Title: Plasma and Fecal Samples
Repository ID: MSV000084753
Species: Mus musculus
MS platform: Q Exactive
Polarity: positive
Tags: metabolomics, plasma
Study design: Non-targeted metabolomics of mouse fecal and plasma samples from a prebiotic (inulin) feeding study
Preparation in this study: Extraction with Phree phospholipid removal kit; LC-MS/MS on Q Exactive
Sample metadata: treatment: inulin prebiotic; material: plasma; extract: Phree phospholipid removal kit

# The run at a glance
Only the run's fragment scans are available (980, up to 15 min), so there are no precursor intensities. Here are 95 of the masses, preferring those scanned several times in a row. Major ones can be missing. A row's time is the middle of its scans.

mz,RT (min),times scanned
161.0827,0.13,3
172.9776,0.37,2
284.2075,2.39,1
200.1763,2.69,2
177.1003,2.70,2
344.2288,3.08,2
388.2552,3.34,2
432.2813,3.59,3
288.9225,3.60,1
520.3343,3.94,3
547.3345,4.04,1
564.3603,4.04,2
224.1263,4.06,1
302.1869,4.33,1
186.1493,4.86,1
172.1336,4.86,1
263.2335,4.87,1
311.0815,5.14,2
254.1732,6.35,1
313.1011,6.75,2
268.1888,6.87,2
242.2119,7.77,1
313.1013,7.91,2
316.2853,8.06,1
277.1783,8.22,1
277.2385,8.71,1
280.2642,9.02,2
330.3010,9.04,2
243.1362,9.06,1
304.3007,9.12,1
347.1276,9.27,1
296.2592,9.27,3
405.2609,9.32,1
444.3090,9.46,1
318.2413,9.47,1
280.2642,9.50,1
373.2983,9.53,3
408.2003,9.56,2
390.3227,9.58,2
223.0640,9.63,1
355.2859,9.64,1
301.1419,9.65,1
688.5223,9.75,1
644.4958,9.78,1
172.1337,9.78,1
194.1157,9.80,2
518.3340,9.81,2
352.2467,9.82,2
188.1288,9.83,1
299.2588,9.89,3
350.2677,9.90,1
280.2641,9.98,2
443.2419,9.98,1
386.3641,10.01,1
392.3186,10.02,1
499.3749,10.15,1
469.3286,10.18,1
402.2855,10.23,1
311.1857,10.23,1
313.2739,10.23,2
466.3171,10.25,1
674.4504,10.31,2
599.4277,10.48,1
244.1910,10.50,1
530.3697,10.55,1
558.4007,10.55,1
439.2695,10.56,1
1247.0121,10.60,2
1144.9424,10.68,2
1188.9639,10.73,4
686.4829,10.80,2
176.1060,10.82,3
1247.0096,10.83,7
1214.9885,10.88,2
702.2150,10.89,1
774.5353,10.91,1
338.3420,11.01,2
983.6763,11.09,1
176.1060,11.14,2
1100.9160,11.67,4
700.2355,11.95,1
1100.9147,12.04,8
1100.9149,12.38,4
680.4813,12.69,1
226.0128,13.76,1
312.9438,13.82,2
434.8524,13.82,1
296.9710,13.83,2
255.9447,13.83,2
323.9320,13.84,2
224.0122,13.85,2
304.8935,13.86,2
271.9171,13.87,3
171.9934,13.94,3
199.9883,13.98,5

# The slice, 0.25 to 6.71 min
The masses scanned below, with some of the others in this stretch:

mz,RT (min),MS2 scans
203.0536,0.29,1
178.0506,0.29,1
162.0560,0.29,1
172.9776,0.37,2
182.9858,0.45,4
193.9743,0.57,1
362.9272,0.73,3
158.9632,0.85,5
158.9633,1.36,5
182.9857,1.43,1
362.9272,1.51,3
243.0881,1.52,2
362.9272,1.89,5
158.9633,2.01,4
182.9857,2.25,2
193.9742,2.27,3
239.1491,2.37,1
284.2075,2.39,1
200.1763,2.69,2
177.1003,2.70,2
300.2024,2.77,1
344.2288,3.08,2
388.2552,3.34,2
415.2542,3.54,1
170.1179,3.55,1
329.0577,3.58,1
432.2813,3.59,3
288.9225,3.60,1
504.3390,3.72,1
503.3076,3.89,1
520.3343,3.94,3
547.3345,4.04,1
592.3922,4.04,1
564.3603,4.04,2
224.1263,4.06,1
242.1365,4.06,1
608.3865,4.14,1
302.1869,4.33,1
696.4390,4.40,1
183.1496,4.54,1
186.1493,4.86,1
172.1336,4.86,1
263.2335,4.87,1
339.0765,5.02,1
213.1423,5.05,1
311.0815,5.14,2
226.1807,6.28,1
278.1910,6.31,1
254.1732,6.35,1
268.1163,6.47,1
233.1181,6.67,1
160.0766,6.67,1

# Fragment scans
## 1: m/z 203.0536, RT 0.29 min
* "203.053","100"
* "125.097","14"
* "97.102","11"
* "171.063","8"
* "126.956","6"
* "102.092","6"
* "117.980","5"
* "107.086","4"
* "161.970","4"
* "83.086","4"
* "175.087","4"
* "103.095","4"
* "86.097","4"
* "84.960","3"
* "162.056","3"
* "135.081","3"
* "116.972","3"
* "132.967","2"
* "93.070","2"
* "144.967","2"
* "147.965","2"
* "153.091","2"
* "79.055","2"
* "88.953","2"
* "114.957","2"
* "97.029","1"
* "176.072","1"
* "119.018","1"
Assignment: Low-mass fragments fit 79.055 C6H7+. No confident formula. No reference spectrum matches.

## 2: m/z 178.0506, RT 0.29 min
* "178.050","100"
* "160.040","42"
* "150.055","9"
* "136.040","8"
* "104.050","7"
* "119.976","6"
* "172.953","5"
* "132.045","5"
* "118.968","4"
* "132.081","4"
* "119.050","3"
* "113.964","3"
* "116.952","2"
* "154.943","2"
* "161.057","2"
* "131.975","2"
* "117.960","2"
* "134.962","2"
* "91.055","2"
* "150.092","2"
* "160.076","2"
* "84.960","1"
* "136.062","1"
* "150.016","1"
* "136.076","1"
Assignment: Ion formula probably C9H8NO3+. The call may need more than this one scan.
Peak assignments: 91.055 C7H7+ (C2HNO3 lost); 104.050 C7H6N+ (C2H2O3 lost); 119.050 C8H7O+ (CHNO2 lost); 132.045 C8H6NO+ (CH2O2 lost); 136.040 C7H6NO2+ (C2H2O lost); 150.055 C8H8NO2+ (CO lost); 160.040 C9H6NO2+ (H2O lost); 178.050 C9H8NO3+ (precursor)

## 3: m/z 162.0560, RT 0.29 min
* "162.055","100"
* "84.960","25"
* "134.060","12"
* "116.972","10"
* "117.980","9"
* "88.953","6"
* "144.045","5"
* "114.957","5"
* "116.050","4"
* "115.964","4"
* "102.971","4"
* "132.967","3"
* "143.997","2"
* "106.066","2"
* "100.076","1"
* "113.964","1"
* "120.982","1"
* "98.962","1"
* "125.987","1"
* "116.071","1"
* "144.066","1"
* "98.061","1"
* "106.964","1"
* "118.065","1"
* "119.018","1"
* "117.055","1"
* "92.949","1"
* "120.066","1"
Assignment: Ion formula probably C9H8NO2+.

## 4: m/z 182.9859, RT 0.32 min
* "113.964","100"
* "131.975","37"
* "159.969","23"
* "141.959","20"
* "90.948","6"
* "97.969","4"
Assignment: Likely inorganic or metal-containing ion.

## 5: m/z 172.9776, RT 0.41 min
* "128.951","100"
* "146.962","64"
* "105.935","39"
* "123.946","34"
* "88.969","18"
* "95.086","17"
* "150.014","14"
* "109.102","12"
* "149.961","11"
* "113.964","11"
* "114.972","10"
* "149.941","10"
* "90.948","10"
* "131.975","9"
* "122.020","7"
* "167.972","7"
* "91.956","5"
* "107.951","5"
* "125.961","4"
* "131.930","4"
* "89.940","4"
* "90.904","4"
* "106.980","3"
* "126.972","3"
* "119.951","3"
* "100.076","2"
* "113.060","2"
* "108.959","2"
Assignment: Likely inorganic or metal-containing ion.

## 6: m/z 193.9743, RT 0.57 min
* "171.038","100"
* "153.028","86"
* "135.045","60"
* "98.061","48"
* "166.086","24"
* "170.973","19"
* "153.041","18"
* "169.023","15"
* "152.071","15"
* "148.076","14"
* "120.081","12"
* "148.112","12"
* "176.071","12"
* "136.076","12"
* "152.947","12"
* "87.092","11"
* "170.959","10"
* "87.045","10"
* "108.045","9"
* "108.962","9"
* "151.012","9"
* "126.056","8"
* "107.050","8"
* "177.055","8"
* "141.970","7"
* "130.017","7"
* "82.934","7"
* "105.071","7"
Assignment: No confident formula. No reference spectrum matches.

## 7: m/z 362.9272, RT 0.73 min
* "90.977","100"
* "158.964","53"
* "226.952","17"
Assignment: Likely salt cluster ion.

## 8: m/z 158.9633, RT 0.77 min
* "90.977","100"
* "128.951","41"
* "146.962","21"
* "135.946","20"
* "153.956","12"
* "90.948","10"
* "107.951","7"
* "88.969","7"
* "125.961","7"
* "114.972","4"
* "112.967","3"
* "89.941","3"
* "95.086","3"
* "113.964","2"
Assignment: Likely salt cluster ion.

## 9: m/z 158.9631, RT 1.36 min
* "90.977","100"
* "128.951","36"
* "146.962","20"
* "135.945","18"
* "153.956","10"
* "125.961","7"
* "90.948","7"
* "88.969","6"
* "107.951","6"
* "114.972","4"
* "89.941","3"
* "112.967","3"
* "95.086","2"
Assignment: Likely salt cluster ion.

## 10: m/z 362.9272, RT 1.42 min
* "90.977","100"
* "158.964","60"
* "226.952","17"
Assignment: Likely salt cluster ion.

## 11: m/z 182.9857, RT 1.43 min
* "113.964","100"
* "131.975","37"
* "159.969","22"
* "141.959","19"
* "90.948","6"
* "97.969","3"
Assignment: Likely inorganic or metal-containing ion.

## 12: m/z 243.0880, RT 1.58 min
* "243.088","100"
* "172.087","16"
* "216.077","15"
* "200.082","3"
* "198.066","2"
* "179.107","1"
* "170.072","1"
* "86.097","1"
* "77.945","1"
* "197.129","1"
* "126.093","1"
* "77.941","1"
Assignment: [M+H]+ of C12H10N4O2, probably lumichrome, Cc1cc2nc3[nH]c(=O)[nH]c(=O)c3nc2cc1C.
Peak assignments: 170.072 C10H8N3+ (C2H3NO2 lost); 172.087 C10H10N3+ (C2HNO2 lost); 198.066 C11H8N3O+ (CH3NO lost); 200.082 C11H10N3O+ (HNCO lost); 216.077 C11H10N3O2+ (HCN lost); 243.088 C12H11N4O2+ (precursor)
Structure candidates for C12H10N4O2 [M+H]+, most likely first: 0.76 lumichrome, Cc1cc2nc3[nH]c(=O)[nH]c(=O)c3nc2cc1C; 0.24 not listed

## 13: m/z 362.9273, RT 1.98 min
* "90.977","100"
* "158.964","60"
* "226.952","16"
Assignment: Likely salt cluster ion.

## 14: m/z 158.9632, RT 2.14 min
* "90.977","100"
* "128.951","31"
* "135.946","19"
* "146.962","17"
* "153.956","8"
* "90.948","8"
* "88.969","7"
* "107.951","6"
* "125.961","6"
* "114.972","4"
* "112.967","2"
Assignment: Likely salt cluster ion.

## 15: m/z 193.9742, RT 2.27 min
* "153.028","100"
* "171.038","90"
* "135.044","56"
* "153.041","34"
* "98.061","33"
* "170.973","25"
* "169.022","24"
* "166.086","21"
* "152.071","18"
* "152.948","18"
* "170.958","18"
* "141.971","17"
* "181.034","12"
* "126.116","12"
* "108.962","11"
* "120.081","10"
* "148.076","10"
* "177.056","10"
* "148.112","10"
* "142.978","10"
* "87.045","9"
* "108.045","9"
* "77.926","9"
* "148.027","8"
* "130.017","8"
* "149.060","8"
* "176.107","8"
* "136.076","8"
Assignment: No confident formula. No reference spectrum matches.

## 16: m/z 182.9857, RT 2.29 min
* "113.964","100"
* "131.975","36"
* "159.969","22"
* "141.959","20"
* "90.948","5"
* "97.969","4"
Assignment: Likely inorganic or metal-containing ion.

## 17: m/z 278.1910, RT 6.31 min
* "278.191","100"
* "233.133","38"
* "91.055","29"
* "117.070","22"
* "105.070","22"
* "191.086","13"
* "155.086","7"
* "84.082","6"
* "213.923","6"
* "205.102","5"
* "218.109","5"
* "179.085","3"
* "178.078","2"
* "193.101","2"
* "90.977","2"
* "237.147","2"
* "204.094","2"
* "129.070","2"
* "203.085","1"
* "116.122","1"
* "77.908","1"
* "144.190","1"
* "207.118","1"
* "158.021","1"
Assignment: Ion formula C20H24N+; adduct and structure open. Likely class: Dibenzocycloheptenes.
Peak assignments: 84.082 C5H10N+ (C15H14 lost); 91.055 C7H7+ (C13H17N lost); 105.070 C8H9+ (C12H15N lost); 117.070 C9H9+ (C11H15N lost); 129.070 C10H9+ (C10H15N lost); 155.086 C12H11+ (C8H13N lost); 179.085 C14H11+ (C6H13N lost); 191.086 C15H11+ (C5H13N lost); 205.102 C16H13+ (C4H11N lost); 233.133 C18H17+ (C2H7N lost); 278.191 C20H24N+ (precursor)

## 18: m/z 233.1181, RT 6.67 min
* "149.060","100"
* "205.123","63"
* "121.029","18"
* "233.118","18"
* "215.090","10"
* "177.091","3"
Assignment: Ion formula C14H17O3+; adduct and structure open. Likely class: Organooxygen compounds.
Peak assignments: 121.029 C7H5O2+ (C7H12O lost); 149.060 C9H9O2+ (C5H8O lost); 205.123 C13H17O2+ (CO lost); 233.118 C14H17O3+ (precursor)

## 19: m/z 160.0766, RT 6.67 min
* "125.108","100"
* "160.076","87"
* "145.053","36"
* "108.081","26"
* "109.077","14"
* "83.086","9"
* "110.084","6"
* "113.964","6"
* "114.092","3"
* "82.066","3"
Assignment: Low-mass fragments fit 125.108 C7H13N2+, 83.086 C6H11+. No confident formula. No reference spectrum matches.

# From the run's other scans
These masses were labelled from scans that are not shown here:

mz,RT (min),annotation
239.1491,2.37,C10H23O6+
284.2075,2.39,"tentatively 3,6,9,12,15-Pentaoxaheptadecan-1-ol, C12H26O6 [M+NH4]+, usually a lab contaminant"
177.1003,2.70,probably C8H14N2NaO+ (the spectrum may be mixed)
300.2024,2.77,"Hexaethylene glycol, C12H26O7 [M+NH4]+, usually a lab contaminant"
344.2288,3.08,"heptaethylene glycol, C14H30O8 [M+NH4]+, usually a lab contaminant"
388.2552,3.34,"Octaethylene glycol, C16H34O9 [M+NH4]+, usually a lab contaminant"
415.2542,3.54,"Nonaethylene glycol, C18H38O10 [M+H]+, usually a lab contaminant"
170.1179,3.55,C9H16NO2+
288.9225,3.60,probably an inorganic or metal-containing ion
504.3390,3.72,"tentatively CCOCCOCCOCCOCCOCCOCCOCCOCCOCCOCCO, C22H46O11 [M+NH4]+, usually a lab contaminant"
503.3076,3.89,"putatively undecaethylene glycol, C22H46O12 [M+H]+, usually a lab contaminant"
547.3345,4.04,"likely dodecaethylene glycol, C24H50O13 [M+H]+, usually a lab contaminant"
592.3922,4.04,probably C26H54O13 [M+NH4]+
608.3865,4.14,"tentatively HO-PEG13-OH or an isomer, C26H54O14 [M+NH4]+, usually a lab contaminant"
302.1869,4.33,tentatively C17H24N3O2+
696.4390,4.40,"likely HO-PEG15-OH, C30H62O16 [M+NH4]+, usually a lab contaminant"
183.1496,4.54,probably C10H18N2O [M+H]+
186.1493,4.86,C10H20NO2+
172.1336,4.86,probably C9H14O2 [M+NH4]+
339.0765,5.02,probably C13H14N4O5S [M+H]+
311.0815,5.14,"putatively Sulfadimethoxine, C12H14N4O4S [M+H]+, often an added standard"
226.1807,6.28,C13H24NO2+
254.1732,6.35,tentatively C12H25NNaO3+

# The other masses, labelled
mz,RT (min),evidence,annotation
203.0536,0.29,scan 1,unknown
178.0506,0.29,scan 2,tentatively C9H8NO3+
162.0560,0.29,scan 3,tentatively C9H8NO2+
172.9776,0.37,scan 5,probably an inorganic or metal-containing ion
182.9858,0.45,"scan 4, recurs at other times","probably an inorganic or metal-containing ion (perhaps background, or a peak's tail)"
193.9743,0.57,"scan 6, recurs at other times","unknown (perhaps background, or a peak's tail)"
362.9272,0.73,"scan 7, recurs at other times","probably a salt cluster ion (perhaps background, or a peak's tail)"
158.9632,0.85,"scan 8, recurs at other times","probably a salt cluster ion (perhaps background, or a peak's tail)"
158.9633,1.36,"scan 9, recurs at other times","probably a salt cluster ion (perhaps background, or a peak's tail)"
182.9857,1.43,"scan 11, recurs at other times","probably an inorganic or metal-containing ion (perhaps background, or a peak's tail)"
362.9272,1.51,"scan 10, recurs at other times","probably a salt cluster ion (perhaps background, or a peak's tail)"
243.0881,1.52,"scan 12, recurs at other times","likely lumichrome, C12H10N4O2 [M+H]+ (perhaps background, or a peak's tail)"
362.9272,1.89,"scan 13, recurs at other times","probably a salt cluster ion (perhaps background, or a peak's tail)"
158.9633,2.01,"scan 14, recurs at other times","probably a salt cluster ion (perhaps background, or a peak's tail)"
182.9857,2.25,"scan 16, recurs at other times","probably an inorganic or metal-containing ion (perhaps background, or a peak's tail)"
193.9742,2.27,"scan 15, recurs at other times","unknown (perhaps background, or a peak's tail)"
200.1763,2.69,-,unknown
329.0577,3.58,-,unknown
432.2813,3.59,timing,"probably [M+NH4]+ of the molecule that gives 415.2542 (Nonaethylene glycol), usually a lab contaminant"
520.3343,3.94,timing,"probably [M+NH4]+ of the molecule that gives 503.3076 (putatively undecaethylene glycol), usually a lab contaminant"
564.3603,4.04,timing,"probably [M+NH4]+ of the molecule that gives 547.3345 (likely dodecaethylene glycol), usually a lab contaminant"
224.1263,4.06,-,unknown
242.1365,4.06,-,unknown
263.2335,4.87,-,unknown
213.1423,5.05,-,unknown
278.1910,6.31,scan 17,C20H24N+
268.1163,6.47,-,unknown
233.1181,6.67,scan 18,C14H17O3+
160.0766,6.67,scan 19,unknown

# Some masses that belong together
- At 3.54 min, 2 masses probably come from one molecule, Nonaethylene glycol (C18H38O10), usually a lab contaminant: 415.2542 [M+H]+ and 432.2813 [M+NH4]+.
- At 3.89 min, 2 masses probably come from one molecule, putatively undecaethylene glycol (C22H46O12), usually a lab contaminant: 503.3076 [M+H]+ and 520.3343 [M+NH4]+.
- At 4.04 min, 2 masses probably come from one molecule, likely dodecaethylene glycol (C24H50O13), usually a lab contaminant: 547.3345 [M+H]+ and 564.3603 [M+NH4]+.